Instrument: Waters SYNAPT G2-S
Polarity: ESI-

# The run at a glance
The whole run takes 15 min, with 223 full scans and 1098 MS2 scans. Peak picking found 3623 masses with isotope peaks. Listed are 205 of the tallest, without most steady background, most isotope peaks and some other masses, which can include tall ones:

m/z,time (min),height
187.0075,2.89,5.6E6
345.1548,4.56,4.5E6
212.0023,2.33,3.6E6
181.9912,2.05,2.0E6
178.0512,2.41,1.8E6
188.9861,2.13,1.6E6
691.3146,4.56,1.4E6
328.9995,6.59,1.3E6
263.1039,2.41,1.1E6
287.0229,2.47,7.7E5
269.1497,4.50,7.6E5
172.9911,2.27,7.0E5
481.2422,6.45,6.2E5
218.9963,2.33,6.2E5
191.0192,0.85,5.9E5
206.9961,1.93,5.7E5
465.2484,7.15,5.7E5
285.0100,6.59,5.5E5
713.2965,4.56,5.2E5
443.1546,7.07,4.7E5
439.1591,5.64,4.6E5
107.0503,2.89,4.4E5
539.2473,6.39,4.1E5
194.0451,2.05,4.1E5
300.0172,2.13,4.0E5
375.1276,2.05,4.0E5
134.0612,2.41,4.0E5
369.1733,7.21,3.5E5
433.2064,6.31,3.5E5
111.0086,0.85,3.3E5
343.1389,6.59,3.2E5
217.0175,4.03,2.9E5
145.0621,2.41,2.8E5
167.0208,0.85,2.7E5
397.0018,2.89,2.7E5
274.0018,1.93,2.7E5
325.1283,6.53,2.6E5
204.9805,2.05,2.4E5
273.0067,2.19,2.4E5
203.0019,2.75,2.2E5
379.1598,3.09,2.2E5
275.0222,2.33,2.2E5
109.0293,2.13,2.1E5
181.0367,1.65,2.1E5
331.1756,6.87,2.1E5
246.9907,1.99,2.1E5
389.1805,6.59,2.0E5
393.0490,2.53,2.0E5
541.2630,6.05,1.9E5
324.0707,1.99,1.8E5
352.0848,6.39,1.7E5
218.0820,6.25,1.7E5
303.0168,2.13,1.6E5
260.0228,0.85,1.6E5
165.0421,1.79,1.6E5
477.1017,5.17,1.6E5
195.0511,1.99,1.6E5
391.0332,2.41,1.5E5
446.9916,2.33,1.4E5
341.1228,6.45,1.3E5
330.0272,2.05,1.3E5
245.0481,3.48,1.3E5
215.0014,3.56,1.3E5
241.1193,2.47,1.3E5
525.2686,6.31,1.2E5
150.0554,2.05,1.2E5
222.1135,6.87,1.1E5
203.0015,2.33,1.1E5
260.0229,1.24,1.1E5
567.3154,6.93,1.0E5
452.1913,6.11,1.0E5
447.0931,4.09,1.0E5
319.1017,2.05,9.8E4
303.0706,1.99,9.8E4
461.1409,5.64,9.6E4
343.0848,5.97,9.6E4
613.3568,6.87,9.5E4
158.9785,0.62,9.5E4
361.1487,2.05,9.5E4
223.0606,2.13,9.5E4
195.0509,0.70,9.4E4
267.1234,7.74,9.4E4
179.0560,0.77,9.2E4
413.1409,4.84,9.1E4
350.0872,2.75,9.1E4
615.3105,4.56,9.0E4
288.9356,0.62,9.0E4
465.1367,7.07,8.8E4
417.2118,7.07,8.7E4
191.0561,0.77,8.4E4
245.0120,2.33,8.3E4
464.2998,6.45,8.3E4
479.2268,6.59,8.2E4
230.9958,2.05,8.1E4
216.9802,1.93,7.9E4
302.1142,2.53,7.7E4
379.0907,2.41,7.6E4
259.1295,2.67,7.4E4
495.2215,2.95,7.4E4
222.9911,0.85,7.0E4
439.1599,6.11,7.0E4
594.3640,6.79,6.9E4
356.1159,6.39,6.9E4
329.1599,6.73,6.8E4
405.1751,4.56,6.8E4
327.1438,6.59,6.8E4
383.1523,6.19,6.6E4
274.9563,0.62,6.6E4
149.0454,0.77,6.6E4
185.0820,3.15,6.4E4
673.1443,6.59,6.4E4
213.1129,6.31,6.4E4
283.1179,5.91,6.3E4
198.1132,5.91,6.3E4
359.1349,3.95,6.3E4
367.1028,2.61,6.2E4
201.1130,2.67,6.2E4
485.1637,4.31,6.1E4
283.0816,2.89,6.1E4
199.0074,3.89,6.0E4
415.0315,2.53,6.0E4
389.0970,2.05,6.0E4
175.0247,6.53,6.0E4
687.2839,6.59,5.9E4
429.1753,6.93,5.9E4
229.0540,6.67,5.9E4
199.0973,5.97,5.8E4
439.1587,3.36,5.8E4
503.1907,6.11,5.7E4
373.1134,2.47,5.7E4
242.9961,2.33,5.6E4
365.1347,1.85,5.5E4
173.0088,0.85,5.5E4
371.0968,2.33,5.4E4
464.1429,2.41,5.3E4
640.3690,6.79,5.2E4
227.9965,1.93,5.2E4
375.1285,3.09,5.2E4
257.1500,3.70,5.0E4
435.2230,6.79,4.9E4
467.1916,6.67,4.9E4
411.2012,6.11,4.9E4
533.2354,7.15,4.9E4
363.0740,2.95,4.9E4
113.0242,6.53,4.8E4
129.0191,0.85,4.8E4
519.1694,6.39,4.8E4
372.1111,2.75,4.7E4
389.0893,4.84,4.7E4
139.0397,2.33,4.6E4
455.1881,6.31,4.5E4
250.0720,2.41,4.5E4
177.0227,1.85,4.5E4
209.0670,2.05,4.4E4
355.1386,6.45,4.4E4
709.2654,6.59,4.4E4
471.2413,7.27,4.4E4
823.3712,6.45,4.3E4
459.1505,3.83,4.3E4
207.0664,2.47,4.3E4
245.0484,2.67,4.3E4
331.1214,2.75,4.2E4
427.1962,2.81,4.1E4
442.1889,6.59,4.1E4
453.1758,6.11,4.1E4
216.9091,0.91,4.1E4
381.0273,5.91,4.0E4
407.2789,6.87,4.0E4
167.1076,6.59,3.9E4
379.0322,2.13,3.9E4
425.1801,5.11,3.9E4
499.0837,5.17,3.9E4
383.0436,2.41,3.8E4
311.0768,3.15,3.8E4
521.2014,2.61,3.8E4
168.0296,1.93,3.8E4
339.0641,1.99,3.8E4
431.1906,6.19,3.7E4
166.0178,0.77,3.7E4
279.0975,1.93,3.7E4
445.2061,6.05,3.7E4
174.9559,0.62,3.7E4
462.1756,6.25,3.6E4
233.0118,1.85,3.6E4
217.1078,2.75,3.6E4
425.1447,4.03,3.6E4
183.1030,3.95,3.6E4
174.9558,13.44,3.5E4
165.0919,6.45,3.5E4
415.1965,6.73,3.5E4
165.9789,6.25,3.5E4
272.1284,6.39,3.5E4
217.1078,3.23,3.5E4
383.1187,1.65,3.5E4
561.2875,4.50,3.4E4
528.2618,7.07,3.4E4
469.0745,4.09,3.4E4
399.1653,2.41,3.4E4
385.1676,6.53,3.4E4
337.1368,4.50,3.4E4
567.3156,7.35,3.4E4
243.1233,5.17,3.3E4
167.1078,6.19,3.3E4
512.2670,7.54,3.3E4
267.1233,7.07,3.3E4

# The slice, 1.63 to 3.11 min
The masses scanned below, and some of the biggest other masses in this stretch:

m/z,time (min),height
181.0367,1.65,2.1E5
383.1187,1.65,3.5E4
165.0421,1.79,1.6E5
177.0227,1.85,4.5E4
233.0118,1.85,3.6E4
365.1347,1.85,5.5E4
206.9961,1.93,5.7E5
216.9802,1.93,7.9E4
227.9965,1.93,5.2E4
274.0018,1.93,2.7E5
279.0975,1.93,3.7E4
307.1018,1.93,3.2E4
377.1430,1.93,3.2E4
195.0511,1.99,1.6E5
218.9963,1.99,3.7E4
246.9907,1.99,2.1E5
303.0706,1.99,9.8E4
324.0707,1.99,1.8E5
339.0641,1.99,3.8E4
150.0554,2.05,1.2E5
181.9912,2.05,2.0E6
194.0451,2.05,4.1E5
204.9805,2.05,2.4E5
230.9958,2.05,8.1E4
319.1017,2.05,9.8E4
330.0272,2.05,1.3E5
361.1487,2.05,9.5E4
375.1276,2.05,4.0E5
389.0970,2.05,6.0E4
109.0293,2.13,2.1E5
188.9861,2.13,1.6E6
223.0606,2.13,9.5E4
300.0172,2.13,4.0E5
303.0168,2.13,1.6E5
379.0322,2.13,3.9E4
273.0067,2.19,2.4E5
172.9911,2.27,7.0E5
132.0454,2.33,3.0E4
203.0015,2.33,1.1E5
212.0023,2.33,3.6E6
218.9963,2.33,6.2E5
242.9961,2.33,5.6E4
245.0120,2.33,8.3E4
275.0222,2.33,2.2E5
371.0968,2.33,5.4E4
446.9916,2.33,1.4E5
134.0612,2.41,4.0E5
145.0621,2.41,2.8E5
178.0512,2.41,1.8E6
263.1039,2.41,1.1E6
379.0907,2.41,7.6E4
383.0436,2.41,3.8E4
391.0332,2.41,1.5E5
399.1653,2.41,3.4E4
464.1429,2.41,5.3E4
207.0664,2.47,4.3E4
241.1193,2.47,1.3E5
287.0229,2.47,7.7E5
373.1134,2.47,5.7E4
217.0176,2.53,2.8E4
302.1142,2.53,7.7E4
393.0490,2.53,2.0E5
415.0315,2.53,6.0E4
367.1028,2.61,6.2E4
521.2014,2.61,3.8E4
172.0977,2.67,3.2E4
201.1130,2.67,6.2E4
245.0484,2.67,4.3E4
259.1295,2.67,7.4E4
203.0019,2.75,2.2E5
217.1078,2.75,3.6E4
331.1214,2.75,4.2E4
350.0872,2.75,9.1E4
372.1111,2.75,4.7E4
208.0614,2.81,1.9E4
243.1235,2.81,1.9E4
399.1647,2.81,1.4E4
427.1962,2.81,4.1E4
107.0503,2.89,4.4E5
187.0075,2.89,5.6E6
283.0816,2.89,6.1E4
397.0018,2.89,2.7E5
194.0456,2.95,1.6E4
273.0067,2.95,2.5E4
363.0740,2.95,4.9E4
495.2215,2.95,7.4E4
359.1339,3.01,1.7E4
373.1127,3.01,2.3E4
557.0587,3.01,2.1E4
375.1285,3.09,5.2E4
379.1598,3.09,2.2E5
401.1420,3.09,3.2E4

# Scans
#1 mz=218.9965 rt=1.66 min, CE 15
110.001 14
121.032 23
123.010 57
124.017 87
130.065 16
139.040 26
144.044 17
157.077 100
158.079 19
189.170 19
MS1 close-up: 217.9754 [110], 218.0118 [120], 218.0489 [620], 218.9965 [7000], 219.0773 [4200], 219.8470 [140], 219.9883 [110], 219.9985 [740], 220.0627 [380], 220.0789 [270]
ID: C7H7O6S-; most likely C7H8O6S as [M-H]-. No structure assigned. Some main peaks are unassigned, so the spectrum may be mixed.

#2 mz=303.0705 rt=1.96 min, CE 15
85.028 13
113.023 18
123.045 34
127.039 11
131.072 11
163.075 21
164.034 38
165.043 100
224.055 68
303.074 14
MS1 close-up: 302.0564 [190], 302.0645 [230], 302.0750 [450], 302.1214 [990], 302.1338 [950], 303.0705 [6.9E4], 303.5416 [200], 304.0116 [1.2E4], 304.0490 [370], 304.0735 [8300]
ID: Tentative composition C12H15O9-. A better scan would help confirm this. (p = 0.80).
Fragment ions: 113.023 = C5H5O3- | 123.045 = C7H7O2- | 127.039 = C6H7O3- | 131.072 = C6H11O3- | 163.075 = C10H11O2- | 303.074 = C12H15O9- (precursor)

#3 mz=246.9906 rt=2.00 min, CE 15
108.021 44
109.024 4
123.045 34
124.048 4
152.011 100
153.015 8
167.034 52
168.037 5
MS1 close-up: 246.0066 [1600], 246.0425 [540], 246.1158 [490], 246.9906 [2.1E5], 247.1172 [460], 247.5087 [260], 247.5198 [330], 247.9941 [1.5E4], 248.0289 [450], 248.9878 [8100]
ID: Reads as metal adduct ion. (p = 0.63)

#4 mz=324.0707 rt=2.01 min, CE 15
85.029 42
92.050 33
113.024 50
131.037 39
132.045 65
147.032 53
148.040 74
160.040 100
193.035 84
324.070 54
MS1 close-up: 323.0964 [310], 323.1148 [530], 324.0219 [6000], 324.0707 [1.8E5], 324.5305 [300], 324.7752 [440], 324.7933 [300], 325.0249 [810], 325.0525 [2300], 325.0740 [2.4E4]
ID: C14H14NO8-; most likely C14H15NO8 as [M-H]-. No structure assigned. A better scan would help confirm this. (p = 0.92).
Fragment ions: 85.029 = C4H5O2- | 92.050 = C6H6N- | 113.024 = C5H5O3- | 132.045 = C8H6NO- | 148.040 = C8H6NO2- | 160.040 = C9H6NO2- | 193.035 = C6H9O7- | 324.070 = C14H14NO8- (precursor)

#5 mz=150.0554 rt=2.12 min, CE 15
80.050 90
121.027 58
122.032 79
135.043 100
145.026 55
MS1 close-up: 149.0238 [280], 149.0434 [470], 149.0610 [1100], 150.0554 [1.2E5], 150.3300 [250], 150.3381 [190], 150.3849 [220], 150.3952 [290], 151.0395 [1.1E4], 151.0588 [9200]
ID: Ion formula C8H8NO2-; adduct and structure open. Possibly formed in the source. Some main peaks are unassigned, so the spectrum may be mixed.

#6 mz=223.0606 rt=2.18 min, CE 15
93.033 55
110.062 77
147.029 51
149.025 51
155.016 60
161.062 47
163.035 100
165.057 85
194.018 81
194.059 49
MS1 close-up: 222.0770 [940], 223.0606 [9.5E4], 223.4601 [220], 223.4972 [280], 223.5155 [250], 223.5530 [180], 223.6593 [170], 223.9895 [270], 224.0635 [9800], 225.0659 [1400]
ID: Ion formula C11H11O5-; adduct and structure open. A better scan would help confirm this. Some main peaks are unassigned, so the spectrum may be mixed.

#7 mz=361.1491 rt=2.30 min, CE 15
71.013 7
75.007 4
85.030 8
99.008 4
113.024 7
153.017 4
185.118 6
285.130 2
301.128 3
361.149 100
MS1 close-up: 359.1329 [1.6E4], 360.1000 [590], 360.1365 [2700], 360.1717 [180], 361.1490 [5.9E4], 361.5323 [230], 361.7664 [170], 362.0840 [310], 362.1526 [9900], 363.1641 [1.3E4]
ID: Tentative composition C16H25O9-. (p = 0.80).
Fragment ions: 71.013 = C3H3O2- | 85.030 = C4H5O2- | 99.008 = C4H3O3- | 113.024 = C5H5O3- | 185.118 = C10H17O3- | 301.128 = C14H21O7- | 361.149 = C16H25O9- (precursor)

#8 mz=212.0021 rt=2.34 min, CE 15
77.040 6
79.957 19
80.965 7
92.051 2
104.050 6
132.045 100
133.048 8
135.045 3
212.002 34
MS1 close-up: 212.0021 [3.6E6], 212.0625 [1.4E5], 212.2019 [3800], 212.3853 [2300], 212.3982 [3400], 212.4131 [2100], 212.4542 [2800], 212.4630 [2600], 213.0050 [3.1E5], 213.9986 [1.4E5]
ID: Indoxyl sulfate, C8H7NO4S, [M-H]-, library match (level 2). SMILES O=S(=O)(O)Oc1c[nH]c2ccccc12.
Fragment ions: 77.040 = C6H5- | 80.965 = HO3S- | 104.050 = C7H6N- | 132.045 = C8H6NO- from *Oc1c[nH]c2ccccc12 | 212.002 = C8H6NO4S- (precursor)

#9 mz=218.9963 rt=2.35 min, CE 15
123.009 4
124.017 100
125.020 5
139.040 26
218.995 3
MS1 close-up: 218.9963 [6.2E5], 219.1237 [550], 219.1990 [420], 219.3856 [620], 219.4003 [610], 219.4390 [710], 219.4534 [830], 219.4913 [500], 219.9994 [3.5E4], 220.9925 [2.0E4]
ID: C7H7O6S-; most likely C7H8O6S as [M-H]-. No structure assigned. (p = 0.99). Class: Organic sulfuric acids and derivatives.
Structure candidates for C7H8O6S [M-H]-, most likely first: Methylpyrogallol sulfate 1, COc1cccc(O)c1OS(=O)(=O)O, p=9% | Methylpyrogallol sulfate 2, COc1cccc(OS(=O)(=O)O)c1O, p=7% | 2-methylpyrogallol sulfate, COc1c(O)cccc1OS(=O)(=O)O, p=4% | not listed, p=80%
Fragment ions: 139.040 = C7H7O3- | 218.995 = C7H7O6S- (precursor)

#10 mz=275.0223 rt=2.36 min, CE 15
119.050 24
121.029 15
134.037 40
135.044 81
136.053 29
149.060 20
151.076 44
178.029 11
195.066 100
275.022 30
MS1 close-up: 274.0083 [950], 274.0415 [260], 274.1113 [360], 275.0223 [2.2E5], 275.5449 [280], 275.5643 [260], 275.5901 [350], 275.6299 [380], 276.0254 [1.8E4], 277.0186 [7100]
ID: [M-H]- of C10H12O7S; a weak lead is Dihydro-ferulic acid sulfate, COc1cc(CCC(=O)O)ccc1OS(=O)(=O)O or something close to it. (p = 0.70).
Structure candidates for C10H12O7S [M-H]-, most likely first: Dihydro-ferulic acid sulfate, COc1cc(CCC(=O)O)ccc1OS(=O)(=O)O, p=24% | COc1ccc(CCC(=O)O)cc1OS(=O)(=O)O, p=9% | not listed, p=67%
Fragment ions: 119.050 = C8H7O- | 121.029 = C7H5O2- | 135.044 = C8H7O2- | 149.060 = C9H9O2- | 151.076 = C9H11O2- | 195.066 = C10H11O4- | 275.022 = C10H11O7S- (precursor)

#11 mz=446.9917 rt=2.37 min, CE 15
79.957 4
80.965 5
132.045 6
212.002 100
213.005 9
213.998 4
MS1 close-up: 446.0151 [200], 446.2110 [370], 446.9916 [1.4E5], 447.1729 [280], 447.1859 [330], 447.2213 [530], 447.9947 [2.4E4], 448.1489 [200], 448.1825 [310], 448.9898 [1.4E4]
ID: Appears at about the same time as scan 8, and the two masses fit one molecule, C8H7NO4S, as [M-H]- there and [2M+Na-2H]- here. From this scan alone: Ranked ion formulas (unconfirmed): C13H11N4O10S2-, score 0.12.

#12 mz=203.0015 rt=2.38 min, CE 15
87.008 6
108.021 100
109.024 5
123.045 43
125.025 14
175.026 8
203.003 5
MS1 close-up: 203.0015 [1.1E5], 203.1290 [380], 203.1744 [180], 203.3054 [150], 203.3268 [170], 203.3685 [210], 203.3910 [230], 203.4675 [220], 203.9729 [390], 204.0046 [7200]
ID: C7H7O5S-; most likely C7H8O5S as [M-H]-. No structure assigned. (p = 0.98).
Structure candidates for C7H8O5S [M-H]-, most likely first: 2-Methoxyphenol sulfate, COc1ccccc1OS(=O)(=O)O, p=12% | 3-Methoxyphenol sulfate, COc1cccc(OS(=O)(=O)O)c1, p=3% | not listed, p=85%
Fragment ions: 87.008 = C3H3O3- | 123.045 = C7H7O2- | 125.025 = C6H5O3- | 203.003 = C7H7O5S- (precursor)

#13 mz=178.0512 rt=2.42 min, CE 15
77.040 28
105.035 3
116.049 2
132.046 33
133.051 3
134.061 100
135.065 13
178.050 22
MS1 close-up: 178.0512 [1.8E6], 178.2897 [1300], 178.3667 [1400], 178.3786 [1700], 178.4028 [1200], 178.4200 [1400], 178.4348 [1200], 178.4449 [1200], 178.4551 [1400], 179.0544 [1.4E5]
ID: Ion formula C9H8NO3-; adduct and structure open. (p = 1.00).
Fragment ions: 77.040 = C6H5- | 132.046 = C8H6NO- | 134.061 = C8H8NO- | 178.050 = C9H8NO3- (precursor)

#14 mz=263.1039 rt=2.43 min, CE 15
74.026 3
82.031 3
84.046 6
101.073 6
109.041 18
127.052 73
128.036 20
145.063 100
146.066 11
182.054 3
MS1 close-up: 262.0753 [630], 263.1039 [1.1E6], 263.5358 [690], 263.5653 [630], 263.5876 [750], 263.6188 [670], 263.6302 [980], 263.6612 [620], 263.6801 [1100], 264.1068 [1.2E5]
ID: [M-H]- of Phenylacetylglutamine (C13H16N2O4); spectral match. N=C(O)CCC(N=C(O)Cc1ccccc1)C(=O)O.
Fragment ions: 74.026 = C2H4NO2- glycinate | 84.046 = C4H6NO- | 101.073 = C4H9N2O- | 109.041 = C5H5N2O- | 127.052 = C5H7N2O2- | 128.036 = C5H6NO3- from *C(CCC(=N)O)C(=O)O | 145.063 = C5H9N2O3-

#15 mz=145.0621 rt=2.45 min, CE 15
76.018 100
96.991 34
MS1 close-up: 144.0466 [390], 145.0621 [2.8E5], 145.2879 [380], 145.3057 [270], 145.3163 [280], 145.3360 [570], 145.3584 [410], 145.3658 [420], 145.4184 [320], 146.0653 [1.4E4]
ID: Appears at about the same time as scan 14, which has this ion among its fragments, so it may be a piece broken off in the ion source. Going by this scan only: Tentative composition C5H9N2O3-. A better scan would help confirm this. (p = 0.71).
Structure candidates for C5H10N2O3 [M-H]-, most likely first: glycylsarcosine, CN(CC(=O)O)C(=O)CN, p=4% | Ala-gly, CC(N)C(=O)NCC(=O)O, p=3% | CC(C(=O)O)C(N)C(N)=O (in silico), p=3% | not listed, p=90%

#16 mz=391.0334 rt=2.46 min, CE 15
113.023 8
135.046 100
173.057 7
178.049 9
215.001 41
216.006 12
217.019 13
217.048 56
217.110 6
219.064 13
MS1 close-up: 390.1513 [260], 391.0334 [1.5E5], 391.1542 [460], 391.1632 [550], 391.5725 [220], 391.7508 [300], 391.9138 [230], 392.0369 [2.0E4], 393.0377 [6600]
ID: Tentative composition C14H15O11S-. (p = 0.79).
Fragment ions: 135.046 = C8H7O2- | 215.001 = C8H7O5S-

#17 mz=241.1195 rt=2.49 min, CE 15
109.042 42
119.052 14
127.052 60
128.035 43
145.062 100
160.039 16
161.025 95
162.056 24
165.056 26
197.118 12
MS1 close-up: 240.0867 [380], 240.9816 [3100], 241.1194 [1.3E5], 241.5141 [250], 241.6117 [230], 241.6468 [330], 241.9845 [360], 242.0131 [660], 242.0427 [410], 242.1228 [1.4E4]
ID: C11H17N2O4-; most likely C11H18N2O4 as [M-H]-. No structure assigned. (p = 0.92).
Structure candidates for C11H18N2O4 [M-H]-, most likely first: CCC=CCC(=O)NC(CCC(N)=O)C(=O)O (in silico), p=12% | not listed, p=88%
Fragment ions: 109.042 = C5H5N2O- | 127.052 = C5H7N2O2- | 128.035 = C5H6NO3- | 145.062 = C5H9N2O3- | 162.056 = C9H8NO2- | 165.056 = C9H9O3-

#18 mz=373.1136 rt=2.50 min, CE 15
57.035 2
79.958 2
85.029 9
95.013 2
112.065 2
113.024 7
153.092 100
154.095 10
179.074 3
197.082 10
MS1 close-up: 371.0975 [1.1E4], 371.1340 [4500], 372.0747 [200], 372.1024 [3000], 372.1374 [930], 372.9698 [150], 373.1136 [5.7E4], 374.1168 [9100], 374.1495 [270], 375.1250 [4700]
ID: Tentative composition C16H21O10-. (p = 0.69).
Fragment ions: 85.029 = C4H5O2- | 113.024 = C5H5O3- | 153.092 = C9H13O2- | 197.082 = C10H13O4-

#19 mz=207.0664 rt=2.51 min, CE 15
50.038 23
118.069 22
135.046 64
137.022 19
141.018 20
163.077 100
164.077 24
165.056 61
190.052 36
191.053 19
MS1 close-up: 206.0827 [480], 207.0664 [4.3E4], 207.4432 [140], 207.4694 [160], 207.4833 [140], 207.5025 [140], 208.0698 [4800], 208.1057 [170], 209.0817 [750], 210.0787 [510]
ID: Ion formula C11H11O4-; adduct and structure open. Possibly formed in the source. (p = 0.94).
Fragment ions: 135.046 = C8H7O2- | 163.077 = C10H11O2- | 165.056 = C9H9O3-

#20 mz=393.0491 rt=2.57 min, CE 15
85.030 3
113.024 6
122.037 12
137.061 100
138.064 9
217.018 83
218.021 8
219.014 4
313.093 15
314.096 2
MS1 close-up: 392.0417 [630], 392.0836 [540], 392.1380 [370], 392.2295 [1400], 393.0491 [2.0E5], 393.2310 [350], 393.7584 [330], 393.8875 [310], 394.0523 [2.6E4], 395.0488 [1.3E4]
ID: C14H17O11S-; most likely C14H18O11S as [M-H]-. No structure assigned. (p = 0.99).
Fragment ions: 113.024 = C5H5O3- | 137.061 = C8H9O2- | 217.018 = C8H9O5S- | 313.093 = C14H17O8-

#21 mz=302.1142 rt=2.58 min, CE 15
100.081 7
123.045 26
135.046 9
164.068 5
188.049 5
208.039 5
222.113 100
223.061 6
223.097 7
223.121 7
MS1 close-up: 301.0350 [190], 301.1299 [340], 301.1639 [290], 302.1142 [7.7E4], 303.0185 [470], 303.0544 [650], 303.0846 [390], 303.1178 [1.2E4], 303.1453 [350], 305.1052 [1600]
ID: Ion formula C15H16N3O4-; adduct and structure open. A better scan would help confirm this.

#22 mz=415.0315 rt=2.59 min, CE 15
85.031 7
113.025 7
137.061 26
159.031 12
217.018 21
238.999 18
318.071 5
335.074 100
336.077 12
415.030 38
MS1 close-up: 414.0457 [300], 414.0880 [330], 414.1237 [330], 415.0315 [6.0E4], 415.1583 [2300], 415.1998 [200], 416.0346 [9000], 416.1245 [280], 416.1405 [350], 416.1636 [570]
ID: Elutes with scan 20, and the two masses fit one molecule, C14H18O11S, as [M-H]- there and [M+Na-2H]- here. That would make the ion C14H16NaO11S-.
Fragment ions: 85.031 = C4H5O2- | 113.025 = C5H5O3- | 137.061 = C8H9O2- | 159.031 = C6H7O5- | 217.018 = C8H9O5S- | 335.074 = C14H16NaO8- | 415.030 = C14H16NaO11S- (precursor)

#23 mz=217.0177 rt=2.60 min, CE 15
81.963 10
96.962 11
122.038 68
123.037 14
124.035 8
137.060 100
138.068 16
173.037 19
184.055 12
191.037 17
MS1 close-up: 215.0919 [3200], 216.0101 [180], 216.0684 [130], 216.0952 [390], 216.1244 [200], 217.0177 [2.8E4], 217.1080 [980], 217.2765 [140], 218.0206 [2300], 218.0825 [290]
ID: Appears at about the same time as scan 20, which has this ion among its fragments, so it may be a piece broken off in the ion source. Going by this scan only: Precursor loses SO3 to 137.060. Ranked ion formulas (unconfirmed): C8H9O5S-, score 0.59. If right, neutral C8H10O5S, [M-H]-.

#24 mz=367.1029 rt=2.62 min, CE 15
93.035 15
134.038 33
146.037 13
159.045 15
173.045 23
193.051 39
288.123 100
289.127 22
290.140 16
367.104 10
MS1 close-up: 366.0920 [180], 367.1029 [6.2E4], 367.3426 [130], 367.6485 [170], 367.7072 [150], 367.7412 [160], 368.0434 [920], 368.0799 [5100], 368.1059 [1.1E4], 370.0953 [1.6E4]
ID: Ion formula C17H19O9-; adduct and structure open. (p = 1.00).
Fragment ions: 93.035 = C6H5O- | 159.045 = C10H7O2- | 173.045 = C7H9O5- | 193.051 = C10H9O4- | 367.104 = C17H19O9- (precursor)

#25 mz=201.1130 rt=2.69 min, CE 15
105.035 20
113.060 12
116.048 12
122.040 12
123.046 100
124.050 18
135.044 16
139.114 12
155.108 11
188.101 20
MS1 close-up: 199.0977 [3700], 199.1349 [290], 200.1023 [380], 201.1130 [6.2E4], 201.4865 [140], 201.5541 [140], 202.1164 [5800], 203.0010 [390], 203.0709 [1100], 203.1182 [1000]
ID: Ion formula C10H17O4-; adduct and structure open. (p = 0.97).
Fragment ions: 105.035 = C7H5O- | 113.060 = C6H9O2- | 123.046 = C7H7O2- | 135.044 = C8H7O2- | 155.108 = C9H15O2-

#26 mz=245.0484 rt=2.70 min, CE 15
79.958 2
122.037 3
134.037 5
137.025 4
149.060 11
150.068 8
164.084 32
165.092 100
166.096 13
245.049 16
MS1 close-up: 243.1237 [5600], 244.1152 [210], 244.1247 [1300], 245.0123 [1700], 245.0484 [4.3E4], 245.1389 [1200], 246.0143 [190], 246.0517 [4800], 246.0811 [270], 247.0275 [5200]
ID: C10H13O5S-; most likely C10H14O5S as [M-H]-. No structure assigned. (p = 0.98). Class: Organic sulfuric acids and derivatives.
Fragment ions: 137.025 = C7H5O3- | 149.060 = C9H9O2- | 165.092 = C10H13O2- | 245.049 = C10H13O5S- (precursor)

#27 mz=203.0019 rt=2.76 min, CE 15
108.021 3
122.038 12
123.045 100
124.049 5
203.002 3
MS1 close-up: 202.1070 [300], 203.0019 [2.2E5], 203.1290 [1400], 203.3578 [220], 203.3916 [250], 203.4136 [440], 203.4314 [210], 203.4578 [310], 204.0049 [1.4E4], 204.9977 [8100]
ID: C7H7O5S-; most likely C7H8O5S as [M-H]-. No structure assigned. (p = 0.97).
Structure candidates for C7H8O5S [M-H]-, most likely first: 2-Methoxyphenol sulfate, COc1ccccc1OS(=O)(=O)O, p=26% | 3-Methoxyphenol sulfate, COc1cccc(OS(=O)(=O)O)c1, p=7% | not listed, p=67%
Fragment ions: 123.045 = C7H7O2- | 203.002 = C7H7O5S- (precursor)

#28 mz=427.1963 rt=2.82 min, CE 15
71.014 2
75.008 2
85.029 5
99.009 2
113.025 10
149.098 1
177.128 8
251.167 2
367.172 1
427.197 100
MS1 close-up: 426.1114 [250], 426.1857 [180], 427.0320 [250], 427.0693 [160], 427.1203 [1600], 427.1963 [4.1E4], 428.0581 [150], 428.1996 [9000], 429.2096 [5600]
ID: Tentative composition C21H31O9-. (p = 0.85).
Fragment ions: 71.014 = C3H3O2- | 75.008 = C2H3O3- | 85.029 = C4H5O2- | 99.009 = C4H3O3- | 113.025 = C5H5O3- | 149.098 = C10H13O- | 177.128 = C12H17O- | 251.167 = C15H23O3- | 427.197 = C21H31O9- (precursor)

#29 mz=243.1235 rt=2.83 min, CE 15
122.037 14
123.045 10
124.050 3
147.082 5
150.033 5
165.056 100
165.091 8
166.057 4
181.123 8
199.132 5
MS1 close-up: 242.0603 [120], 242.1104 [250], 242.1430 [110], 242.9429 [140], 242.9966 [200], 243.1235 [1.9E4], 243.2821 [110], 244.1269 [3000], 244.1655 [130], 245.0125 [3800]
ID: Tentative composition C12H19O5-. (p = 0.63).
Fragment ions: 123.045 = C7H7O2- | 147.082 = C10H11O- | 165.056 = C9H9O3- | 165.091 = C10H13O2- | 181.123 = C11H17O2- | 199.132 = C11H19O3-

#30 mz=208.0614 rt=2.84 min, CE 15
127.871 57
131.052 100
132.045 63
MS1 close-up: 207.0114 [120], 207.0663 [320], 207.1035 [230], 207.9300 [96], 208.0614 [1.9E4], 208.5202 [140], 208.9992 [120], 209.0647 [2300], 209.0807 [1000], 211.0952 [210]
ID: Tentative composition C10H10NO4-. Some main peaks are unassigned, so the spectrum may be mixed.

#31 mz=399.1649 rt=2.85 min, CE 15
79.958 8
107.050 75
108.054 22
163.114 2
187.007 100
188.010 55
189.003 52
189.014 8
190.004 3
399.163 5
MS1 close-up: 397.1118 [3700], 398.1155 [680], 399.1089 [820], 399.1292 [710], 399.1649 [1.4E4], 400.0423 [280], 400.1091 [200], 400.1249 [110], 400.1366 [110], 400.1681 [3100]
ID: Tentative composition C19H27O9-. A better scan would help confirm this. (p = 0.76).
Fragment ions: 107.050 = C7H7O- | 189.003 = C6H5O7- | 399.163 = C19H27O9- (precursor)

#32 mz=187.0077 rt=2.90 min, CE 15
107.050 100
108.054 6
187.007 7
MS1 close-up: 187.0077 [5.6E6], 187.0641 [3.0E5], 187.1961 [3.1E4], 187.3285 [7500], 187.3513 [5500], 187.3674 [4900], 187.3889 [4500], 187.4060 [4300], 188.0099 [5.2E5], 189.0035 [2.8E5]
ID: Likely p-Cresol sulfate, Cc1ccc(OS(=O)(=O)O)cc1 (C7H8O4S, [M-H]-). (p = 0.72).
Structure candidates for C7H8O4S [M-H]-, most likely first: p-Cresol sulfate, Cc1ccc(OS(=O)(=O)O)cc1, p=72% | o-cresol sulfate, Cc1ccccc1OS(=O)(=O)O, p=5% | not listed, p=23%
Fragment ions: 107.050 = C7H7O- from *Oc1ccc(C)cc1 | 187.007 = C7H7O4S- (precursor)

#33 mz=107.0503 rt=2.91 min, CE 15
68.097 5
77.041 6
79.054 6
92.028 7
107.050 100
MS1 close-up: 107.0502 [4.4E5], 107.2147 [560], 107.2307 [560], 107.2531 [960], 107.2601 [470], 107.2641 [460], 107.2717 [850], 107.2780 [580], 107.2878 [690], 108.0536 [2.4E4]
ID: Comes out with scan 32, which has this ion among its fragments, so it may be a piece broken off in the ion source. From this scan alone: Ion formula C7H7O-; adduct and structure open. (p = 1.00).
Fragment ions: 77.041 = C6H5- | 107.050 = C7H7O- (precursor)

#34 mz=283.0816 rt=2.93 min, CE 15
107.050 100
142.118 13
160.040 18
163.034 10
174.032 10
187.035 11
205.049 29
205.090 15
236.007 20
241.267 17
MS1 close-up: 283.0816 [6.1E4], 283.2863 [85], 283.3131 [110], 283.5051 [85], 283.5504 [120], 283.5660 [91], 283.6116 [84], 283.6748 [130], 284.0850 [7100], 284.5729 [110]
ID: Tentative composition C13H15O7-. (p = 0.62).
Fragment ions: 107.050 = C7H7O- | 205.049 = C11H9O4-

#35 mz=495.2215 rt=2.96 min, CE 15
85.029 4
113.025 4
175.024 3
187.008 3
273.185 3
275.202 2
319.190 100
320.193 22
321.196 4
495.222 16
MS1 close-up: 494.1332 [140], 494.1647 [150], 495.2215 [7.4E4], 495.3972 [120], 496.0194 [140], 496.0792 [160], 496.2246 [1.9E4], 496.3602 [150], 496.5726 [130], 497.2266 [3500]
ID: C25H35O10-; most likely C25H36O10 as [M-H]-. No structure assigned. (p = 0.88).
Fragment ions: 85.029 = C4H5O2- | 113.025 = C5H5O3- | 319.190 = C19H27O4- | 495.222 = C25H35O10- (precursor)

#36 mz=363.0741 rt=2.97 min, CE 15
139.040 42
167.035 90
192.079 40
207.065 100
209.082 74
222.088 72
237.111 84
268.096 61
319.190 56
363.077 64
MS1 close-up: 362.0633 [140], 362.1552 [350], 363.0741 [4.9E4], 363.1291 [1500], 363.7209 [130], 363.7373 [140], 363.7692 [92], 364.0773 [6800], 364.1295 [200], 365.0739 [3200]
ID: Tentative composition C14H19O9S-. (p = 0.52).
Fragment ions: 139.040 = C7H7O3- | 167.035 = C8H7O4- | 207.065 = C11H11O4- | 209.082 = C11H13O4- | 363.077 = C14H19O9S- (precursor)

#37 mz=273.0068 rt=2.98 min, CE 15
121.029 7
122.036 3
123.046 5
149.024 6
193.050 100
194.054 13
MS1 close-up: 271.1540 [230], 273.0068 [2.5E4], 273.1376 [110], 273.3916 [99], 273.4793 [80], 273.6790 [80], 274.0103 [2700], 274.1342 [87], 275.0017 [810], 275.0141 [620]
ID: C10H9O7S-; most likely C10H10O7S as [M-H]-. No structure assigned. (p = 0.99).
Fragment ions: 121.029 = C7H5O2- | 123.046 = C7H7O2- | 149.024 = C8H5O3- | 193.050 = C10H9O4-

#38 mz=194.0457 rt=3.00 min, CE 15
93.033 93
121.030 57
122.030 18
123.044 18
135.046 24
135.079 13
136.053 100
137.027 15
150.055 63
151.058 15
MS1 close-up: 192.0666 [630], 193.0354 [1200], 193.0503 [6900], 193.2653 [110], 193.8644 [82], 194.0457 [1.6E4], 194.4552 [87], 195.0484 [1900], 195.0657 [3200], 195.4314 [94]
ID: Ion formula C9H8NO4-; adduct and structure open. A better scan would help confirm this. (p = 0.98).
Fragment ions: 93.033 = C6H5O- | 121.030 = C7H5O2- | 135.046 = C8H7O2- | 150.055 = C8H8NO2-

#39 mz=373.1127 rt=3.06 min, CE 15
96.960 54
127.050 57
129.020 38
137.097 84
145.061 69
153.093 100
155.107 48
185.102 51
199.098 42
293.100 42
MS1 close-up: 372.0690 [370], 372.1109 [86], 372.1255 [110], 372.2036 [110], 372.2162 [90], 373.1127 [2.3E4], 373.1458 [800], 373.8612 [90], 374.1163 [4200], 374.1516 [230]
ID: Tentative composition C16H21O10-. A better scan would help confirm this.

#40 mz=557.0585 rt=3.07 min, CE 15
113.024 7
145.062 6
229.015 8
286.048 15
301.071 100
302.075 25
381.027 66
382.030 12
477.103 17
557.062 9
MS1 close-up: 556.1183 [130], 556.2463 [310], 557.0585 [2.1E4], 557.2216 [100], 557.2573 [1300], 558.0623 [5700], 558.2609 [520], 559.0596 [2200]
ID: C22H21O15S-; most likely C22H22O15S as [M-H]-. No structure assigned. (p = 0.90).
Fragment ions: 113.024 = C5H5O3- | 477.103 = C22H21O12- | 557.062 = C22H21O15S- (precursor)

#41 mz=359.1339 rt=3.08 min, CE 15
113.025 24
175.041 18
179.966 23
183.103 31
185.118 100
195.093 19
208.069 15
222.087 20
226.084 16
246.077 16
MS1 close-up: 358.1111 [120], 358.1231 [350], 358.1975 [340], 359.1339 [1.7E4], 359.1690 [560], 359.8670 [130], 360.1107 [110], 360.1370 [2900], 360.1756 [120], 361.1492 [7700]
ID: Tentative composition C16H23O9-. (p = 0.81).
Fragment ions: 113.025 = C5H5O3- | 175.041 = C10H7O3- | 183.103 = C10H15O3- | 185.118 = C10H17O3-

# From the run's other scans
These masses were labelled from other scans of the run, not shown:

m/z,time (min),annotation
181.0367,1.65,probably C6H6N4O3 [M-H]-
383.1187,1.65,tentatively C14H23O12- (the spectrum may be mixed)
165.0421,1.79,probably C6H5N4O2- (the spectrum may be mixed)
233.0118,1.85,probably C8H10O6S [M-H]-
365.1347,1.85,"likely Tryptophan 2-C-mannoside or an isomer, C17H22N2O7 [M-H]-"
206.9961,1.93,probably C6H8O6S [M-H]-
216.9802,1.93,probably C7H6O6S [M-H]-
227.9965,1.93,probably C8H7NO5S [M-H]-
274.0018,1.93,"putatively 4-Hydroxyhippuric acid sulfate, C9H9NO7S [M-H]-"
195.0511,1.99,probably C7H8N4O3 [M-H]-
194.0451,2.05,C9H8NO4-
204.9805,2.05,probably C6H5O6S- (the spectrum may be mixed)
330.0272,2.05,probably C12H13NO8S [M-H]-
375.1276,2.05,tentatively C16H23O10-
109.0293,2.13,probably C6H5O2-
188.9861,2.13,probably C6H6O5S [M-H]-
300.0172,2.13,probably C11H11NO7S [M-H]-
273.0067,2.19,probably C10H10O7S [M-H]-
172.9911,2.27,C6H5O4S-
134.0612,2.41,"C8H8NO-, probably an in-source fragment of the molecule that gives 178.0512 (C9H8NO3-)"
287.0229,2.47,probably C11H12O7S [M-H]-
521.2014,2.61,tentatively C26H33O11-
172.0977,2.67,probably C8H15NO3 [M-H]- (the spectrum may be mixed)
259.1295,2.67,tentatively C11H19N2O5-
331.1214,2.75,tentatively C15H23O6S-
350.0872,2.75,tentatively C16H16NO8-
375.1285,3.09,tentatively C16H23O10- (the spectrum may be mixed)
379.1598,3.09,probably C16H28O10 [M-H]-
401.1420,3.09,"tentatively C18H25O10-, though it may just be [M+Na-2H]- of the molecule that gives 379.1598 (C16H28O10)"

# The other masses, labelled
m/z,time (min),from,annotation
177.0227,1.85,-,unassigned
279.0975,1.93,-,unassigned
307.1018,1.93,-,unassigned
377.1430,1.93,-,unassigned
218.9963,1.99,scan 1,probably C7H8O6S [M-H]- (the spectrum may be mixed)
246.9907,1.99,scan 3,probably a metal adduct ion
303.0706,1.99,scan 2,tentatively C12H15O9-
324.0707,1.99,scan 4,probably C14H15NO8 [M-H]-
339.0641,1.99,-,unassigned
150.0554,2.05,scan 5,probably C8H8NO2- (the spectrum may be mixed)
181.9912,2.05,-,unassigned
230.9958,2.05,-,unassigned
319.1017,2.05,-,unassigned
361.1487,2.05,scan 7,tentatively C16H25O9-
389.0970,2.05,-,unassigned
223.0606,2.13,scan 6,probably C11H11O5- (the spectrum may be mixed)
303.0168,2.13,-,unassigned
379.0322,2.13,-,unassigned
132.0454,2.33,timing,probably an in-source fragment of the molecule that gives 212.0023 (putatively Indoxyl sulfate)
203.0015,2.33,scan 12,probably C7H8O5S [M-H]-
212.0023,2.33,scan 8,"putatively Indoxyl sulfate, C8H7NO4S [M-H]-"
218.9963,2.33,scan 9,probably C7H8O6S [M-H]-
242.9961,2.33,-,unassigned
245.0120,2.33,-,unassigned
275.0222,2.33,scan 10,"tentatively Dihydro-ferulic acid sulfate or an isomer, C10H12O7S [M-H]-"
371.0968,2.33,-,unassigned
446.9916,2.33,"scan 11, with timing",probably [2M+Na-2H]- of the molecule that gives 212.0023 (putatively Indoxyl sulfate)
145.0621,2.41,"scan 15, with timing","C5H9N2O3-, probably an in-source fragment of the molecule that gives 263.1039 (putatively Phenylacetylglutamine)"
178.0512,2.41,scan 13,C9H8NO3-
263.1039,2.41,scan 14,"putatively Phenylacetylglutamine, C13H16N2O4 [M-H]-"
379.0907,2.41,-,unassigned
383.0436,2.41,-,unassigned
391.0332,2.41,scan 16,tentatively C14H15O11S-
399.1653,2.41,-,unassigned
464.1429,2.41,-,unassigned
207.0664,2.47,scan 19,C11H11O4-
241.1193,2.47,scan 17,probably C11H18N2O4 [M-H]-
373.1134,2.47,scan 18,tentatively C16H21O10-
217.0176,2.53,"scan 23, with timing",probably an in-source fragment of the molecule that gives 393.0490 (C14H18O11S)
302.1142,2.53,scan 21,probably C15H16N3O4-
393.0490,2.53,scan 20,probably C14H18O11S [M-H]-
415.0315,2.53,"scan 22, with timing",probably [M+Na-2H]- of the molecule that gives 393.0490 (C14H18O11S)
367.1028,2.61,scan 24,C17H19O9-
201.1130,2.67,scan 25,C10H17O4-
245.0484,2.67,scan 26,probably C10H14O5S [M-H]-
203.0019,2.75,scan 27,probably C7H8O5S [M-H]-
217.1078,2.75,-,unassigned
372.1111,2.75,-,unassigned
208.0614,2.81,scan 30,tentatively C10H10NO4- (the spectrum may be mixed)
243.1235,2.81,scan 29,tentatively C12H19O5-
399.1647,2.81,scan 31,tentatively C19H27O9-
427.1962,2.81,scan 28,tentatively C21H31O9-
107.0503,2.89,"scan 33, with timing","C7H7O-, probably an in-source fragment of the molecule that gives 187.0075 (likely p-Cresol sulfate)"
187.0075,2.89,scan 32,"likely p-Cresol sulfate, C7H8O4S [M-H]-"
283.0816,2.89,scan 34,tentatively C13H15O7-
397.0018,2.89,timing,probably [2M+Na-2H]- of the molecule that gives 187.0075 (likely p-Cresol sulfate)
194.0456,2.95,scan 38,probably C9H8NO4-
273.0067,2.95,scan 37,probably C10H10O7S [M-H]-
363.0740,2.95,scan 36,tentatively C14H19O9S-
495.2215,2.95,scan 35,probably C25H36O10 [M-H]-
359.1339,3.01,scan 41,tentatively C16H23O9-
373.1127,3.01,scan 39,tentatively C16H21O10-
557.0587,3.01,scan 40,probably C22H22O15S [M-H]-

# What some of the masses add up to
- At 2.33 min, 3 masses probably come from one molecule, putatively Indoxyl sulfate (C8H7NO4S): 212.0023 [M-H]-, 446.9916 [2M+Na-2H]- and 132.0454 fragment.
- At 2.41 min, 2 masses probably come from one molecule, putatively Phenylacetylglutamine (C13H16N2O4): 263.1039 [M-H]- and 145.0621 fragment.
- At 2.53 min, 3 masses probably come from one molecule, C14H18O11S: 393.0490 [M-H]-, 415.0315 [M+Na-2H]- and 217.0176 fragment.
- At 2.89 min, 3 masses probably come from one molecule, likely p-Cresol sulfate (C7H8O4S): 187.0075 [M-H]-, 397.0018 [2M+Na-2H]- and 107.0503 fragment.